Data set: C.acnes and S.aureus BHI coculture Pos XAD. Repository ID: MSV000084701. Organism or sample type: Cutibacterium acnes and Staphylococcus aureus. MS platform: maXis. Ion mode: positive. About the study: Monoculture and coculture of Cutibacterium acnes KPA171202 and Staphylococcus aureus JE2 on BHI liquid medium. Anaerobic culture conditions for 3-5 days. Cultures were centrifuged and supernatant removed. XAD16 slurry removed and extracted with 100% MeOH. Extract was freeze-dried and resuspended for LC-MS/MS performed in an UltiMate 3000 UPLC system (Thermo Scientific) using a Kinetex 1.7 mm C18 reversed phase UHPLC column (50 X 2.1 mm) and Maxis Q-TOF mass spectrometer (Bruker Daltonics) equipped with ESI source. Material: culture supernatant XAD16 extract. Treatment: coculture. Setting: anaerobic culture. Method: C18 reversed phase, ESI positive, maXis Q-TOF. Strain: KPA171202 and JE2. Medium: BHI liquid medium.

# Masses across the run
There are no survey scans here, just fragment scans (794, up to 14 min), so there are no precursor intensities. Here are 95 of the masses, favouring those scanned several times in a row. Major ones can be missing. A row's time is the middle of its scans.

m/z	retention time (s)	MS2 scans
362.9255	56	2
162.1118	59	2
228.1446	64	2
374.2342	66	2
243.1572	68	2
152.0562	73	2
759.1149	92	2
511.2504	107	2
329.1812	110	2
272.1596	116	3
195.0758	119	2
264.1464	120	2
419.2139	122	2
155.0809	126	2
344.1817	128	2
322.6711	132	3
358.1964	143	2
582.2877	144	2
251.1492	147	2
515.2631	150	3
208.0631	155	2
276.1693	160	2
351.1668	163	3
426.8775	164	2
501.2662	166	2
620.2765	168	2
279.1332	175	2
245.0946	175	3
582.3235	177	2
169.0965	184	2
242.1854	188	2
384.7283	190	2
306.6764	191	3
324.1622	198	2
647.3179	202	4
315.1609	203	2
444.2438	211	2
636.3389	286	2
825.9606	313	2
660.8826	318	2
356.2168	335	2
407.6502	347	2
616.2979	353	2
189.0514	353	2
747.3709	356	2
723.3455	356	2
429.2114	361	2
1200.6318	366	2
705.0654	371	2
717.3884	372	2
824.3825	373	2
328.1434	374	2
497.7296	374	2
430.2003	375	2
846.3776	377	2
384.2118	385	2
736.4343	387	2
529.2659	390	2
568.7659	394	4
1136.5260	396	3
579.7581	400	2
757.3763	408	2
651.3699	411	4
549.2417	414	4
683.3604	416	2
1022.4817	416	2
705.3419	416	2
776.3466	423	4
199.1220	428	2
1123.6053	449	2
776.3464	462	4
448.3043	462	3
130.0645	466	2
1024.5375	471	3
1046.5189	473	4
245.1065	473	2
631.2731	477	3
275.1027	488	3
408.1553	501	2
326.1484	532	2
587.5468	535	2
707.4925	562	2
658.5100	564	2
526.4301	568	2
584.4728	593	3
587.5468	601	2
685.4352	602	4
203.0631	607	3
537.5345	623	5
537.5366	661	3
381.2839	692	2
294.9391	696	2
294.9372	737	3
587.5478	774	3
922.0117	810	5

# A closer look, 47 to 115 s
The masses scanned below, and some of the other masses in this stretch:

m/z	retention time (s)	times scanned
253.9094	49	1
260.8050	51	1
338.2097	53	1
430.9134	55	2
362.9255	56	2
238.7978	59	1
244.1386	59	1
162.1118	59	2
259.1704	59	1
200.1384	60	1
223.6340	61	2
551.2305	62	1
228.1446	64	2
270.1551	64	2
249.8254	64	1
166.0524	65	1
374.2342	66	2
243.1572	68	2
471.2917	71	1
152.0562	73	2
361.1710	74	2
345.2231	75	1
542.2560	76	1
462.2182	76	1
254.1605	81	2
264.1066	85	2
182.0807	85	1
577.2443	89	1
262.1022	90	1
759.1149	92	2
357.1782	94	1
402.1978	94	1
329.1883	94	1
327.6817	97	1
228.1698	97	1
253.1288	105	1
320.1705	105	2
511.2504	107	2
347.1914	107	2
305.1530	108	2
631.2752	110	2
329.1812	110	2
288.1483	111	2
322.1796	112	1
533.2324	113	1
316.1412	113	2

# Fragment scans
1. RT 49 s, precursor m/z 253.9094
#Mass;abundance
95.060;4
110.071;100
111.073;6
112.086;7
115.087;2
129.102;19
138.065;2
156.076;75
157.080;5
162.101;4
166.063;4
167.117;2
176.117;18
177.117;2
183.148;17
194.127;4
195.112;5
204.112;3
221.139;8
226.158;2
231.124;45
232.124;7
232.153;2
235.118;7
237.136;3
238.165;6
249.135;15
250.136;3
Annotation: No formula scored well. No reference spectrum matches.

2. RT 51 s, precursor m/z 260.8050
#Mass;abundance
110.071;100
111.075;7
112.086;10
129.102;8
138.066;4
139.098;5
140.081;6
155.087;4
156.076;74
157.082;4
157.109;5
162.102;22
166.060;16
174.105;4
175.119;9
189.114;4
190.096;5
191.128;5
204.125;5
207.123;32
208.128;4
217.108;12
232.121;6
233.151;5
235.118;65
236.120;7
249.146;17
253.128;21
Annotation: No formula scored well. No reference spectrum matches.

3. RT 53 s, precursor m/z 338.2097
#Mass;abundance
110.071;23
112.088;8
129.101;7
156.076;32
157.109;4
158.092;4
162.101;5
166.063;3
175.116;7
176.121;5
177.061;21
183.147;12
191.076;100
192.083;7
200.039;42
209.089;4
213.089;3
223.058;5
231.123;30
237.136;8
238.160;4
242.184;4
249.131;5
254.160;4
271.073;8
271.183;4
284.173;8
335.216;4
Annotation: Small ions: 162.101 C9H12N3+. No formula scored well. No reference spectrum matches.

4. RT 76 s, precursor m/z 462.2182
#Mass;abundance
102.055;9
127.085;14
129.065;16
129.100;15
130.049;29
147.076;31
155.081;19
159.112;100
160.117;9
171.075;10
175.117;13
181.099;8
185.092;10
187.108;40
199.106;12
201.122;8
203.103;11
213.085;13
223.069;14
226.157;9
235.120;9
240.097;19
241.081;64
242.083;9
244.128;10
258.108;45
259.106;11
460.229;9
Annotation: Ion C18H32N5O9+, likely [M+H]+ of C18H31N5O9; structure open. Estimated probability 0.81.
Peak assignments: m/z 244.128 C10H18N3O4+; m/z 241.081 C10H13N2O5+; m/z 240.097 C10H14N3O4+; m/z 226.157 C16H20N+; m/z 223.069 C10H11N2O4+; m/z 203.103 C8H15N2O4+; m/z 201.122 C9H17N2O3+; m/z 199.106 C9H15N2O3+; m/z 187.108 C11H13N3+•; m/z 185.092 C8H13N2O3+; m/z 175.117 C6H15N4O2+; m/z 171.075 C7H11N2O3+; m/z 159.112 C7H15N2O2+; m/z 155.081 C7H11N2O2+; m/z 147.076 C5H11N2O3+; m/z 130.049 C5H8NO3+; m/z 129.065 C5H9N2O2+; m/z 102.055 C4H8NO2+

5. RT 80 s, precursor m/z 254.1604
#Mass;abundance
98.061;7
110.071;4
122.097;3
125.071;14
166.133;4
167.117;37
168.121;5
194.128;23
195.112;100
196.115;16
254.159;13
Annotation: Tentatively Verpacamide A, NC(N)=NCCCC1NC(=O)C2CCCN2C1=O or a related isomer (C11H19N5O2, [M+H]+). Estimated probability 0.58.
Peak assignments: m/z 254.159 C11H20N5O2+ precursor; m/z 195.112 C10H15N2O2+; m/z 194.128 C10H16N3O+; m/z 167.117 C9H15N2O+; m/z 166.133 C9H16N3+; m/z 125.071 C6H9N2O+

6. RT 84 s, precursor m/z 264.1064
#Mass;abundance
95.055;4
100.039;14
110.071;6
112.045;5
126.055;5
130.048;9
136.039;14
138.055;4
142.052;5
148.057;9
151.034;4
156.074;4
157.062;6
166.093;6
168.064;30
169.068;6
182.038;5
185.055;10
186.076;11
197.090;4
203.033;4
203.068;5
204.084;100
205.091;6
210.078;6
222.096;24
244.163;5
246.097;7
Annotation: Ion C10H18NO7+, likely [M+H]+ of C10H17NO7; structure open. Estimated probability 0.78.
Peak assignments: m/z 246.097 C10H16NO6+; m/z 222.096 C8H16NO6+; m/z 204.084 C8H14NO5+; m/z 186.076 C8H12NO4+; m/z 168.064 C8H10NO3+; m/z 138.055 C7H8NO2+; m/z 136.039 C7H6NO2+; m/z 126.055 C6H8NO2+; m/z 100.039 C4H6NO2+

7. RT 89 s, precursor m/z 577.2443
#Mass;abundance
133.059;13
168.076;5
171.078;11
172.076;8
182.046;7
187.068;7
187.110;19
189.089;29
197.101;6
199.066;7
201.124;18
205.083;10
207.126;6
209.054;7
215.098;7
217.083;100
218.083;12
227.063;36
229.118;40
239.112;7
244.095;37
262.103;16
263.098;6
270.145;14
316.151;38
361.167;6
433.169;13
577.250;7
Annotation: Ion C22H37N6O12+, likely [M+H]+ of C22H36N6O12; structure open. A better scan would help confirm this. Estimated probability 0.86.
Peak assignments: m/z 577.250 C22H37N6O12+ precursor; m/z 270.145 C12H20N3O4+; m/z 263.098 C8H15N4O6+; m/z 244.095 C14H14NO3+; m/z 218.083 C15H10N2+•; m/z 215.098 C4H15N4O6+; m/z 209.054 C9H9N2O4+; m/z 201.124 C12H15N3+•; m/z 189.089 C10H11N3O+•; m/z 187.110 C13H15O+; m/z 171.078 C10H9N3+•; m/z 168.076 C7H10N3O2+; m/z 133.059 C4H9N2O3+

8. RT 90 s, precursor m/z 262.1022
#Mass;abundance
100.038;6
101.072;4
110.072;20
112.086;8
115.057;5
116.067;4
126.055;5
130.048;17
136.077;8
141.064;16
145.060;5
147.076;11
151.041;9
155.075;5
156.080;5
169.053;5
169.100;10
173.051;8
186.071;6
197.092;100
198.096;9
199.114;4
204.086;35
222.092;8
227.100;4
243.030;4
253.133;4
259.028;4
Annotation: Ion C9H16N3O6+, likely [M+H]+ of C9H15N3O6; structure open.

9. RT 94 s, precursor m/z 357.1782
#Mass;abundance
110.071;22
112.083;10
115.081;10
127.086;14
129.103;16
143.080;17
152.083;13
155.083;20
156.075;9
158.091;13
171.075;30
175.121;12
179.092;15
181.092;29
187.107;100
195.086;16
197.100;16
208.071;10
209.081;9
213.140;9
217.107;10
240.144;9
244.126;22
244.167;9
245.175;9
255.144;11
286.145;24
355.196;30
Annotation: Small ions: 171.075 C7H11N2O3+, 158.091 C6H12N3O2+, 143.080 C6H11N2O2+, 129.103 C6H13N2O+, 127.086 C6H11N2O+. No formula scored well. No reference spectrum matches.

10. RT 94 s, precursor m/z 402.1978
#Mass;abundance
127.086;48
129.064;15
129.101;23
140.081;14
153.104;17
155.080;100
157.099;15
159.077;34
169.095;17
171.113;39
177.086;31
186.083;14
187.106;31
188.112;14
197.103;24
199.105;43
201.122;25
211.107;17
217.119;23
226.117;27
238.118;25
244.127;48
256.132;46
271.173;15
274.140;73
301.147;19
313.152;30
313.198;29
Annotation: Ion formula probably C16H28N5O7+. Estimated probability 0.57.
Peak assignments: m/z 313.198 C15H27N3O4+•; m/z 313.152 C16H19N5O2+•; m/z 256.132 C14H16N4O+•; m/z 244.127 C10H18N3O4+; m/z 238.118 C11H16N3O3+; m/z 226.117 C10H16N3O3+; m/z 217.119 C12H15N3O+•; m/z 211.107 C10H15N2O3+; m/z 201.122 C9H17N2O3+; m/z 197.103 C8H13N4O2+; m/z 187.106 C8H15N2O3+; m/z 177.086 C6H13N2O4+; m/z 171.113 C8H15N2O2+; m/z 169.095 C8H13N2O2+; m/z 155.080 C7H11N2O2+; m/z 140.081 C6H10N3O+; m/z 129.101 C6H13N2O+; m/z 129.064 C5H9N2O2+; m/z 127.086 C6H11N2O+

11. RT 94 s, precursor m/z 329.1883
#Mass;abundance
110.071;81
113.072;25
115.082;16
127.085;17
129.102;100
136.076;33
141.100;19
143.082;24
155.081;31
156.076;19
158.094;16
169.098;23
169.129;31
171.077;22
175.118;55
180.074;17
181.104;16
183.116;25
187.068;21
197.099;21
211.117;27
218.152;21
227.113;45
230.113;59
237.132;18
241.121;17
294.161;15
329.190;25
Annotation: Small ions: 136.076 C8H10NO+, 129.102 C6H13N2O+. No formula scored well. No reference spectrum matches.

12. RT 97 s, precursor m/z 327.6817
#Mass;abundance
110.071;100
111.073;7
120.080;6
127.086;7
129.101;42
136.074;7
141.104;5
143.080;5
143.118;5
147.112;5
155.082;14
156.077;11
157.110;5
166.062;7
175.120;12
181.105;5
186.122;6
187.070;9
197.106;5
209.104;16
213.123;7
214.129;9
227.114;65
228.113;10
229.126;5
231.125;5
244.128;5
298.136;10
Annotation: Small ions: 127.086 C6H11N2O+, 120.080 C8H10N+. No formula scored well. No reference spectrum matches.

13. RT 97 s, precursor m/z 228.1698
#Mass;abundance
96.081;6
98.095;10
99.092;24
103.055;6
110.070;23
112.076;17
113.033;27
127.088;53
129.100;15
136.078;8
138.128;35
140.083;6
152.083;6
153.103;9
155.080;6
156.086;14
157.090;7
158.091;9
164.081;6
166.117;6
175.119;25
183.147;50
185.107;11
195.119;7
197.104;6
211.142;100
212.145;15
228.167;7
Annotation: Ion formula probably C11H22N3O2+. The call may need more than this one scan. Estimated probability 0.84.
Peak assignments: m/z 228.167 C11H22N3O2+ precursor; m/z 211.142 C11H19N2O2+; m/z 183.147 C10H19N2O+; m/z 158.091 C6H12N3O2+; m/z 155.080 C7H11N2O2+; m/z 138.128 C9H16N+; m/z 110.070 C5H8N3+; m/z 99.092 C5H11N2+; m/z 98.095 C6H12N+

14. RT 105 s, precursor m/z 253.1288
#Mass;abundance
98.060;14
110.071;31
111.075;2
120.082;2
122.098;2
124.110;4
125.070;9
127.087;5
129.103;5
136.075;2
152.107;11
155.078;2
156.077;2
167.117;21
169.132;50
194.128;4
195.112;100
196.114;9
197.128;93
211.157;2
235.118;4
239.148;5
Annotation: Tentatively Pro-His, O=C(O)C(Cc1cnc[nH]1)NC(=O)C1CCCN1 or a related isomer (C11H16N4O3, [M+H]+). Estimated probability 0.51. Likely class: Carboxylic acids and derivatives.
Peak assignments: m/z 197.128 C10H17N2O2+; m/z 195.112 C10H15N2O2+; m/z 169.132 C9H17N2O+; m/z 167.117 C9H15N2O+; m/z 152.107 C9H14NO+; m/z 127.087 C6H11N2O+; m/z 125.070 C6H9N2O+; m/z 110.071 C5H8N3+; m/z 98.060 C5H8NO+
Possible structures for C11H16N4O3 [M+H]+ (probability): 0.39 Pro-His, O=C(O)C(Cc1cnc[nH]1)NC(=O)C1CCCN1; 0.06 Histidylproline, NC(Cc1c[nH]cn1)C(=O)N1CCCC1C(=O)O; 0.55 something else

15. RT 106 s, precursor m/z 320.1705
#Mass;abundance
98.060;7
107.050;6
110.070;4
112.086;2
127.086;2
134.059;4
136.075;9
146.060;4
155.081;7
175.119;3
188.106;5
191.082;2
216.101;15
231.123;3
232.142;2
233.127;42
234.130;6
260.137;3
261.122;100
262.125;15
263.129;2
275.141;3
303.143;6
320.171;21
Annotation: Tentatively N=C(N)NCCCC1NC(=O)C(Cc2ccc(O)cc2)NC1=O or a related isomer (C15H21N5O3, [M+H]+). Estimated probability 0.66.
Peak assignments: m/z 320.171 C15H22N5O3+ precursor; m/z 303.143 C15H19N4O3+; m/z 261.122 C14H17N2O3+; m/z 233.127 C13H17N2O2+; m/z 216.101 C13H14NO2+; m/z 188.106 C12H14NO+; m/z 155.081 C7H11N2O2+; m/z 136.075 C8H10NO+; m/z 107.050 C7H7O+; m/z 98.060 C5H8NO+

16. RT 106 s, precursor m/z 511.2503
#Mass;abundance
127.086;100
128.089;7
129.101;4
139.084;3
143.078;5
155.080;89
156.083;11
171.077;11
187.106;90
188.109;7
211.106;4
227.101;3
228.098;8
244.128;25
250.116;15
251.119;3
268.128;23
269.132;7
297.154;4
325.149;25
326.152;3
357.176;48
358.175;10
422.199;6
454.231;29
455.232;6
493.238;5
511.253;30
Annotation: Tentatively CC(NC(=O)C1CCCN1C(=O)CNC(=O)C1CC(O)CN1C(=O)C1CCCN1C(=O)CN)C(=O)O or a related isomer (C22H34N6O8, [M+H]+). Estimated probability 0.59.
Peak assignments: m/z 511.253 C22H35N6O8+ precursor; m/z 493.238 C22H33N6O7+; m/z 422.199 C19H28N5O6+; m/z 358.175 C19H24N3O4+; m/z 357.176 C15H25N4O6+; m/z 325.149 C14H21N4O5+; m/z 268.128 C12H18N3O4+; m/z 244.128 C10H18N3O4+; m/z 187.106 C8H15N2O3+; m/z 155.080 C7H11N2O2+; m/z 129.101 C6H13N2O+; m/z 127.086 C6H11N2O+

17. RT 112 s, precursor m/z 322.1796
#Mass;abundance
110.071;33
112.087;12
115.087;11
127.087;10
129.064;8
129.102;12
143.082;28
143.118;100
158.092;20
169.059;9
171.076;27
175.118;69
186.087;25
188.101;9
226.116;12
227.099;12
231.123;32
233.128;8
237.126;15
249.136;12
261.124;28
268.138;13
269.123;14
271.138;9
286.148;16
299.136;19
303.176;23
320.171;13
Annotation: Small ions: 143.118 C7H15N2O+, 129.102 C6H13N2O+, 115.087 C5H11N2O+. No formula scored well. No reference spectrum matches.

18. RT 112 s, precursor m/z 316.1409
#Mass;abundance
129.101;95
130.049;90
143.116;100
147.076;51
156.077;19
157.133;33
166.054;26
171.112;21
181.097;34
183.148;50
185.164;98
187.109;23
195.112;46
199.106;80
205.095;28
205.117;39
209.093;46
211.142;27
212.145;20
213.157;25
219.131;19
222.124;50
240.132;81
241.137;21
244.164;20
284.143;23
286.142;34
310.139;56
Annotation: Small ions: 157.133 C8H17N2O+, 130.049 C5H8NO3+. Candidate ion formulas, none certain: C13H23N3O4P+ 0.16. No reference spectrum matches.

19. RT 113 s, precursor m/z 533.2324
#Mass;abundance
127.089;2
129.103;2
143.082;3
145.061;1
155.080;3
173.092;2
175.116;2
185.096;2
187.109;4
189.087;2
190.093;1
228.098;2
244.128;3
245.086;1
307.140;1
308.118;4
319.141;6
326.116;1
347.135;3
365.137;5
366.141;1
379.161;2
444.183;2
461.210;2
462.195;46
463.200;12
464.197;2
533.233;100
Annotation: Likely CC(NC(=O)C1CCCN1C(=O)CNC(=O)C1CC(O)CN1C(=O)C1CCCN1C(=O)CN)C(=O)O or a close isomer (C22H34N6O8, [M+Na]+). Estimated probability 0.72.
Peak assignments: m/z 533.233 C22H34N6NaO8+ precursor; m/z 244.128 C10H18N3O4+; m/z 187.109 C11H16NaO+; m/z 185.096 C13H13O+; m/z 173.092 C10H14NaO+

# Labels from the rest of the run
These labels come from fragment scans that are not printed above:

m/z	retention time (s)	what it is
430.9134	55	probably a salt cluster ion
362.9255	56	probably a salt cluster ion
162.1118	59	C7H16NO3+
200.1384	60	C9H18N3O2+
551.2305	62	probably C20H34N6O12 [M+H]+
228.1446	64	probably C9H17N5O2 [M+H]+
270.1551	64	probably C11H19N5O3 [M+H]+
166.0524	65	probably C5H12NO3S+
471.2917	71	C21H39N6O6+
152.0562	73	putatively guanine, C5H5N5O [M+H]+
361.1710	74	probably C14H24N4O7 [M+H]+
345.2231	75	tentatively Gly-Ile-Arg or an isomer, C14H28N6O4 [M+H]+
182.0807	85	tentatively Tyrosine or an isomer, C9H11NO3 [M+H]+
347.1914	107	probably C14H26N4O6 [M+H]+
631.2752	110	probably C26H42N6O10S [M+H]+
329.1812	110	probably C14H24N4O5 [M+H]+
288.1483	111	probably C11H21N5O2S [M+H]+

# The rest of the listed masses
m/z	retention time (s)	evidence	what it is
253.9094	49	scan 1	unlabelled
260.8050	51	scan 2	unlabelled
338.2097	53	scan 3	unlabelled
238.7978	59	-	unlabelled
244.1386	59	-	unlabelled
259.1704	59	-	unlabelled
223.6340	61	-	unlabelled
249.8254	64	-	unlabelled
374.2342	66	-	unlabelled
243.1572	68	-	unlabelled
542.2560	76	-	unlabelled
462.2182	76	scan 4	probably C18H31N5O9 [M+H]+
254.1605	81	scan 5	tentatively Verpacamide A or an isomer, C11H19N5O2 [M+H]+
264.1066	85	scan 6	probably C10H17NO7 [M+H]+
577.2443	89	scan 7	probably C22H36N6O12 [M+H]+
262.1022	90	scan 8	probably C9H15N3O6 [M+H]+
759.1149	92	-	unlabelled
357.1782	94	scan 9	unlabelled
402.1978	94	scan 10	tentatively C16H28N5O7+
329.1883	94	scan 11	unlabelled
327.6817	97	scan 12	unlabelled
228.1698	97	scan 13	tentatively C11H22N3O2+
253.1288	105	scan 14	tentatively Pro-His or an isomer, C11H16N4O3 [M+H]+
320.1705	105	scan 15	tentatively N=C(N)NCCCC1NC(=O)C(Cc2ccc(O)cc2)NC1=O or an isomer, C15H21N5O3 [M+H]+
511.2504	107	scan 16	tentatively CC(NC(=O)C1CCCN1C(=O)CNC(=O)C1CC(O)CN1C(=O)C1CCCN1C(=O)CN)C(=O)O or an isomer, C22H34N6O8 [M+H]+
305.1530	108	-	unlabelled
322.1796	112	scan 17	unlabelled
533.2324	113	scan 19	likely CC(NC(=O)C1CCCN1C(=O)CNC(=O)C1CC(O)CN1C(=O)C1CCCN1C(=O)CN)C(=O)O or an isomer, C22H34N6O8 [M+Na]+
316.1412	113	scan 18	unlabelled